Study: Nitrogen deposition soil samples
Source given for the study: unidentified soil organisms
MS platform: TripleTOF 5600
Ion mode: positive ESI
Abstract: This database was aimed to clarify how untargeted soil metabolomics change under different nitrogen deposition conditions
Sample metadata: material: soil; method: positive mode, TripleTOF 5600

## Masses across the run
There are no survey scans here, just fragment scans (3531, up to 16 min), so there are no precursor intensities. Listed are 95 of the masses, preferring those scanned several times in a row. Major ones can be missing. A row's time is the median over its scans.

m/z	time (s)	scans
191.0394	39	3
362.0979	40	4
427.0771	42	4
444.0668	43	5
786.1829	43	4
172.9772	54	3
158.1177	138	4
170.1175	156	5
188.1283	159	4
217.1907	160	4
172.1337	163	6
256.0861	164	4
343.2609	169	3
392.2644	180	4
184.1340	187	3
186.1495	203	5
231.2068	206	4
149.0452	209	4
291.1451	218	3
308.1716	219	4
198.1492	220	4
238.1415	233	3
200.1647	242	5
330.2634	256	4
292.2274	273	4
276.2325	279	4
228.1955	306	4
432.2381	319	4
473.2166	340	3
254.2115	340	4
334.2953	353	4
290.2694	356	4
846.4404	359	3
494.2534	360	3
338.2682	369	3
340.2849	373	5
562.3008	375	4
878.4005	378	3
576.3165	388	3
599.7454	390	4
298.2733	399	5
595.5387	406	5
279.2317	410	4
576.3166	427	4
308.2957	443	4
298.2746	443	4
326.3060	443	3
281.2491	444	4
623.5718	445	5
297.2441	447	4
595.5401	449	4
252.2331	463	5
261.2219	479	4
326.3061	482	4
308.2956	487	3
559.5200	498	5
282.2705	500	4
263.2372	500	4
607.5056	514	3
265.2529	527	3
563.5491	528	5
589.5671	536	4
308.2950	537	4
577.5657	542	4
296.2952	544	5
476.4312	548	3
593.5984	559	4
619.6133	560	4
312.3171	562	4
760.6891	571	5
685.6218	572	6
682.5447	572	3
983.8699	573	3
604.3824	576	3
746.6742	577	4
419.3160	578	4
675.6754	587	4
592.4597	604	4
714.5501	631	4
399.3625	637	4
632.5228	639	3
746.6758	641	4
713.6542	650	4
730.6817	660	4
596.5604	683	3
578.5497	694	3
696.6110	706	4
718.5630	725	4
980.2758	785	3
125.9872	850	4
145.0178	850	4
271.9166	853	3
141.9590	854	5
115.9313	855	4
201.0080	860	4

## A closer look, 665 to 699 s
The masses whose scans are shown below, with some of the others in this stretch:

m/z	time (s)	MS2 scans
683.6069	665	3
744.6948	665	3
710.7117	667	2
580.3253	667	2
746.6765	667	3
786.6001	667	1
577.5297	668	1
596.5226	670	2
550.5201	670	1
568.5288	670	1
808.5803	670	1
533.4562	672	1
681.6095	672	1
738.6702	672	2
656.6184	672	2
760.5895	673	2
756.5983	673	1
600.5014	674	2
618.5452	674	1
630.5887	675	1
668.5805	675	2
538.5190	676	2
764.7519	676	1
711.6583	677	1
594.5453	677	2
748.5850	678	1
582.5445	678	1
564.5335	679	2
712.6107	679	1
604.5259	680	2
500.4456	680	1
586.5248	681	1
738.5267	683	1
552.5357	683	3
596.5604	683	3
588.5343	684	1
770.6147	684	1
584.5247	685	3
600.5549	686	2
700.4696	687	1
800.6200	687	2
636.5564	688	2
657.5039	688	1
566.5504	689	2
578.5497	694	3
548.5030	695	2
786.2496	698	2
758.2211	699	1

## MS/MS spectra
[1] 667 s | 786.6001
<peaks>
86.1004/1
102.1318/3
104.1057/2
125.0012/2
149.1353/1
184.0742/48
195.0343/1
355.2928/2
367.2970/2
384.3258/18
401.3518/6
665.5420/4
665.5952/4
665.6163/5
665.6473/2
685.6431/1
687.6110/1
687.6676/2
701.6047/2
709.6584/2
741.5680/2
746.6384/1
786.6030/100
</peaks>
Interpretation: Level 3: PC 36:2 | C44H84NO8P | [M+H]+.
Annotated peaks:
184.0742 C5H15NO4P+
384.3258 C26H42NO+
665.6473 C43H85O4+ loss of CNO4P
786.6030 C44H85NO8P+ precursor

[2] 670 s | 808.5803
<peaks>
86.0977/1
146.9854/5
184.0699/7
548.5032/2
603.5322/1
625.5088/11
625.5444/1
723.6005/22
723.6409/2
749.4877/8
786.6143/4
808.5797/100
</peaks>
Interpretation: Appears at about the same time as scan 1, and together they fit one molecule, C44H84NO8P, as [M+H]+ there and [M+Na]+ here. So this ion is probably C44H84NNaO8P+.

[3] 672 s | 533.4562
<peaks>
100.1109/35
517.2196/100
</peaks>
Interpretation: Best ion formula, uncertain: C32H62NaO4+. This ion alone may not settle the call.

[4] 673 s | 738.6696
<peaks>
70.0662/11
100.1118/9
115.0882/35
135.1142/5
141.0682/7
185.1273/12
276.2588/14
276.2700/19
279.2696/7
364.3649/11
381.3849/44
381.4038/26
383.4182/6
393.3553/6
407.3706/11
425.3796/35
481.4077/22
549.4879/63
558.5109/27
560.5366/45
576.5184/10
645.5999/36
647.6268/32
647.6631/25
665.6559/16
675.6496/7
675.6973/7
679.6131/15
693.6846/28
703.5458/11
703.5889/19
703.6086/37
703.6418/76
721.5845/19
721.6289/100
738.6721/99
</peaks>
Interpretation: Fragments with one fitting formula: 100.1118 C6H14N+, 70.0662 C4H8N+.

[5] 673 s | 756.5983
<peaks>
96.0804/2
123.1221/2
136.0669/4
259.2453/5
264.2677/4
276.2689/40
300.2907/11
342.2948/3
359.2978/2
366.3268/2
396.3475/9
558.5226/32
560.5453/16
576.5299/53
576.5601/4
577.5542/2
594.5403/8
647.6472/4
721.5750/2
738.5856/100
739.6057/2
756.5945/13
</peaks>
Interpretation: Likely formula C43H81NO9 ([M+H]+, ion C43H82NO9+). (p = 0.98). Likely class: Sphingolipids.
Annotated peaks:
276.2689 C19H34N+
300.2907 C18H38NO2+
396.3475 C24H46NO3+
560.5453 C37H70NO2+ loss of C6H12O7
576.5299 C41H68O+•
738.5856 C43H80NO8+ loss of H2O
756.5945 C43H82NO9+ precursor

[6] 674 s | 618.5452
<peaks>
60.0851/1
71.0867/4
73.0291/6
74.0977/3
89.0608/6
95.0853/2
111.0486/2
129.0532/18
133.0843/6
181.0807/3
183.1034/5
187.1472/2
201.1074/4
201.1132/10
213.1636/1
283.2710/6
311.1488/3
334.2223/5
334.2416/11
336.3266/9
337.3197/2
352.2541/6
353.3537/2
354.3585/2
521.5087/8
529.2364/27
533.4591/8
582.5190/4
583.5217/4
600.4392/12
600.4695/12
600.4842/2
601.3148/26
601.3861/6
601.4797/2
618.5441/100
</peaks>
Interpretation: Ion formula C37H73NNaO4+; adduct and structure open. This ion alone may not settle the call.

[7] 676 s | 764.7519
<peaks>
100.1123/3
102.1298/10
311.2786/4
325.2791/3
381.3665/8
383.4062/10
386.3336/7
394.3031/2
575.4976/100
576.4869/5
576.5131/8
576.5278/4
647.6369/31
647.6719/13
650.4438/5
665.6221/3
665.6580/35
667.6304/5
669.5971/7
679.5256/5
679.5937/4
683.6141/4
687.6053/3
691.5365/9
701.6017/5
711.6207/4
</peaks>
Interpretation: Best ion formula, uncertain: C49H98NO4+.

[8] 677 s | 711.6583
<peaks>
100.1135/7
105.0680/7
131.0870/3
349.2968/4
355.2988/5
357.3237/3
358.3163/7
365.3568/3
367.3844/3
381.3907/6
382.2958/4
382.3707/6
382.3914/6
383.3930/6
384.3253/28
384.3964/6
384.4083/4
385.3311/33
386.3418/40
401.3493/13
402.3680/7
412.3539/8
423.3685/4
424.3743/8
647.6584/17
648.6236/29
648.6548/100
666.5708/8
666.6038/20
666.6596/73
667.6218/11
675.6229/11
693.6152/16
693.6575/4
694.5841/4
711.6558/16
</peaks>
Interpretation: Mass differences fit C2H7N to 666.6038. Fragments with one fitting formula: 100.1135 C6H14N+. Ranked ion formulas (unconfirmed): C43H87N2O5+ 0.11.

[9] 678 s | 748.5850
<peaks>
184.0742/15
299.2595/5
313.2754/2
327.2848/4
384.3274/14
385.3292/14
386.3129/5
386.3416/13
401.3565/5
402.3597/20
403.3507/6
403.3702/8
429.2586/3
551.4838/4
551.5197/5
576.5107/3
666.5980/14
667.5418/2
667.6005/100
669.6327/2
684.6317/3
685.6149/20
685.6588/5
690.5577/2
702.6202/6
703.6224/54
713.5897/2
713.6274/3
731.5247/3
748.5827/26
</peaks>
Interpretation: Best ion formula, uncertain: C41H83NO8P+.

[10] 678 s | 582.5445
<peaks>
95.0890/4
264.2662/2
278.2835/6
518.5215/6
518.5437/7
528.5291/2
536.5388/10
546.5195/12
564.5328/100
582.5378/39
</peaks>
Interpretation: Likely formula C36H71NO4 ([M+H]+, ion C36H72NO4+). (p = 0.95).
Annotated peaks:
278.2835 C19H36N+
536.5388 C35H70NO2+ loss of CH2O2
564.5328 C36H70NO3+ loss of H2O

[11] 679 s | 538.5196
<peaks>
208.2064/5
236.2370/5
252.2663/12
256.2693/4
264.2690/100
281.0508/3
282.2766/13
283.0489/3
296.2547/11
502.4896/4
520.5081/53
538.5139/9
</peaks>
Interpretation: [M+H]+ of Cer 18:1;O2/16:0, C34H67NO3; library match, given at the level the spectrum supports.
Annotated peaks:
264.2690 C18H34N+
520.5081 C34H66NO2+ loss of H2O

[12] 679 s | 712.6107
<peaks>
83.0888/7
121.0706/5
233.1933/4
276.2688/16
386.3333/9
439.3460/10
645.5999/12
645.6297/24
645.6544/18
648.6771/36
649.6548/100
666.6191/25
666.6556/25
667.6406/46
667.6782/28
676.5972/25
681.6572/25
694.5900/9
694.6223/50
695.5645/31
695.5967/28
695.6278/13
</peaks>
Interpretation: Best ion formula, uncertain: C42H82NO7+. A better scan would help confirm this. Much of the strong signal is not assigned to this ion.

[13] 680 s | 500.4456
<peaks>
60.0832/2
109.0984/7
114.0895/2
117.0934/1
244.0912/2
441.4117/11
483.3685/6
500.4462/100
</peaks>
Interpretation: Best ion formula, uncertain: C33H58NO2+.

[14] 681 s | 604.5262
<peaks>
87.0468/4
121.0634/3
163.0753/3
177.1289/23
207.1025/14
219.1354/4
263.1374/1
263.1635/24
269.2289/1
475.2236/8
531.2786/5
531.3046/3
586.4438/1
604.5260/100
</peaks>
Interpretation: Elutes with scan 10, and together they fit one molecule, C36H71NO4, as [M+H]+ there and [M+Na]+ here. Probably Cer 36:1;O3, C36H71NO4, as [M+Na]+. This ion alone may not settle the call. (p = 0.88).
Annotated peaks:
121.0634 C6H10NaO+
163.0753 C10H11O2+
177.1289 C12H17O+
219.1354 C12H20NaO2+
604.5260 C36H71NNaO4+ precursor

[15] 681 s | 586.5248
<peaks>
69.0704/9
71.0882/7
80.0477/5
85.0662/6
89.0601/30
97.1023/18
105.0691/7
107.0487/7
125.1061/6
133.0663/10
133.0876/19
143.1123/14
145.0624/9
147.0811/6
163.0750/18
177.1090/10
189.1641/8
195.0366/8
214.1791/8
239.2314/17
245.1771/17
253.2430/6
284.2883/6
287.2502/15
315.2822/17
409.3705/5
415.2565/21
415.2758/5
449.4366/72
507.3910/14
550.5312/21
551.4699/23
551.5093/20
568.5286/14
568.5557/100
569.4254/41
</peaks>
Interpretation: Fragments with one fitting formula: 97.1023 C7H13+, 89.0601 C4H9O2+, 85.0662 C5H9O+, 69.0704 C5H9+.

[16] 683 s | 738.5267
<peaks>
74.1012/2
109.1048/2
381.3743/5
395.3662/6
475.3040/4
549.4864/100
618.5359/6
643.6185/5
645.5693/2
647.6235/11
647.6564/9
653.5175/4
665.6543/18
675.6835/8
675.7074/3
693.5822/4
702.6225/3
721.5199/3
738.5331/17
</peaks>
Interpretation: Fragments are those of a phosphatidylglycerol (or its isomer BMP). Mass fits PG 32:1, C38H73O10P, as [M+NH4]+.
Annotated peaks:
381.3743 C25H49O2+
395.3662 C29H47+
475.3040 C21H48O9P+
549.4864 C35H65O4+
738.5331 C38H77NO10P+ precursor

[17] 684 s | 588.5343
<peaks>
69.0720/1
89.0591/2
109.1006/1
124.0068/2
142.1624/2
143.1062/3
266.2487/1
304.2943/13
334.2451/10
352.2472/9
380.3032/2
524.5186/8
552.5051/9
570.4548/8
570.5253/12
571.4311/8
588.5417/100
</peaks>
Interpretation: Best ion formula, uncertain: C38H70NO3+.

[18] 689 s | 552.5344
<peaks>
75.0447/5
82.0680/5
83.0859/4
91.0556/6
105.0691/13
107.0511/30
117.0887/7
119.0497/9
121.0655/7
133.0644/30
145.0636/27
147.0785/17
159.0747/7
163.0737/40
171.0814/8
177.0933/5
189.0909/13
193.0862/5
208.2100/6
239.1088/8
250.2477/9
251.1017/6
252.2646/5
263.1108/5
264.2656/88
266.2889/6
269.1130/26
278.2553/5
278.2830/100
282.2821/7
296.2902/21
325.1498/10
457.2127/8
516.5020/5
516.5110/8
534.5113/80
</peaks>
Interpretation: Ion formula C35H70NO3+; adduct and structure open. A better scan would help confirm this. Much of the strong signal is not assigned to this ion.

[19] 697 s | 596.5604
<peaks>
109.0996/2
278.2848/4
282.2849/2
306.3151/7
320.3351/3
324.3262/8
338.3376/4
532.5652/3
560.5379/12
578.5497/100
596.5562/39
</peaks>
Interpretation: [M+H]+ of Cer 37:1;O3, C37H73NO4. (p = 0.94).
Annotated peaks:
306.3151 C21H40N+
324.3262 C21H42NO+
560.5379 C37H70NO2+ loss of 2 H2O
578.5497 C37H72NO3+ loss of H2O
596.5562 C37H74NO4+ precursor

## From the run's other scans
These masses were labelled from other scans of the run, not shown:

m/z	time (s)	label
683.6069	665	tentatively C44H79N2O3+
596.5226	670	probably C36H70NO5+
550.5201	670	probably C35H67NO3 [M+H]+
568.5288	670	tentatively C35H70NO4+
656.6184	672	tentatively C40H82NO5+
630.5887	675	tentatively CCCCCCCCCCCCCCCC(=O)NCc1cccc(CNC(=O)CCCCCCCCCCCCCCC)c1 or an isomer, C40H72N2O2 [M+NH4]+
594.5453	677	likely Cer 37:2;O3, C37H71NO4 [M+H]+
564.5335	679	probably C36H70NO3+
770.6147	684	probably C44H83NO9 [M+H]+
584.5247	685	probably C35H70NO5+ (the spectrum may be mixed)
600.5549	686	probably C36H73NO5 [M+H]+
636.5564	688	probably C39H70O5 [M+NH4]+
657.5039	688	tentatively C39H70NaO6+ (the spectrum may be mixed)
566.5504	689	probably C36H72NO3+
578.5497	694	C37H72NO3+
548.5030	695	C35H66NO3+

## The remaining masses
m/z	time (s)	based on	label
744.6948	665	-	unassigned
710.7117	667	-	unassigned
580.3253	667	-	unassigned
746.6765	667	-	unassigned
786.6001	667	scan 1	PC 36:2, C44H84NO8P [M+H]+
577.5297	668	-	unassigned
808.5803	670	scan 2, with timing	probably [M+Na]+ of the molecule that gives 786.6001 (PC 36:2)
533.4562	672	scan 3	tentatively C32H62NaO4+
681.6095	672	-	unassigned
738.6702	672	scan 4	unassigned
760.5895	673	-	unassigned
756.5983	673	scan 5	probably C43H81NO9 [M+H]+
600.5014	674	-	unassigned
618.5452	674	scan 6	probably C37H73NNaO4+
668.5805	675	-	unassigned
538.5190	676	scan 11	putatively Cer 18:1;O2/16:0, C34H67NO3 [M+H]+
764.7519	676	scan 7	tentatively C49H98NO4+
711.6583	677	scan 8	unassigned
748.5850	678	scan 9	tentatively C41H83NO8P+
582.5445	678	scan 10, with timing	probably [M+H]+ of the molecule that gives 604.5259 (likely Cer 36:1;O3)
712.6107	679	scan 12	tentatively C42H82NO7+ (the spectrum may be mixed)
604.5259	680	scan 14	likely Cer 36:1;O3, C36H71NO4 [M+Na]+
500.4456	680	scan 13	tentatively C33H58NO2+
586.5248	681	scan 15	unassigned
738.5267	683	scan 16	PG 32:1 or its isomer BMP, C38H73O10P [M+NH4]+
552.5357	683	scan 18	probably C35H70NO3+ (the spectrum may be mixed)
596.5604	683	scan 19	Cer 37:1;O3, C37H73NO4 [M+H]+
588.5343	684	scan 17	tentatively C38H70NO3+
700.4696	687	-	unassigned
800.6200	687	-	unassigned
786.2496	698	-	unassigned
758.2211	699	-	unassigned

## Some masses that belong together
- At 667 s, 2 masses probably come from one molecule, PC 36:2 (C44H84NO8P): 786.6001 [M+H]+ and 808.5803 [M+Na]+.
- At 680 s, 2 masses probably come from one molecule, likely Cer 36:1;O3 (C36H71NO4): 604.5259 [M+Na]+ and 582.5445 [M+H]+.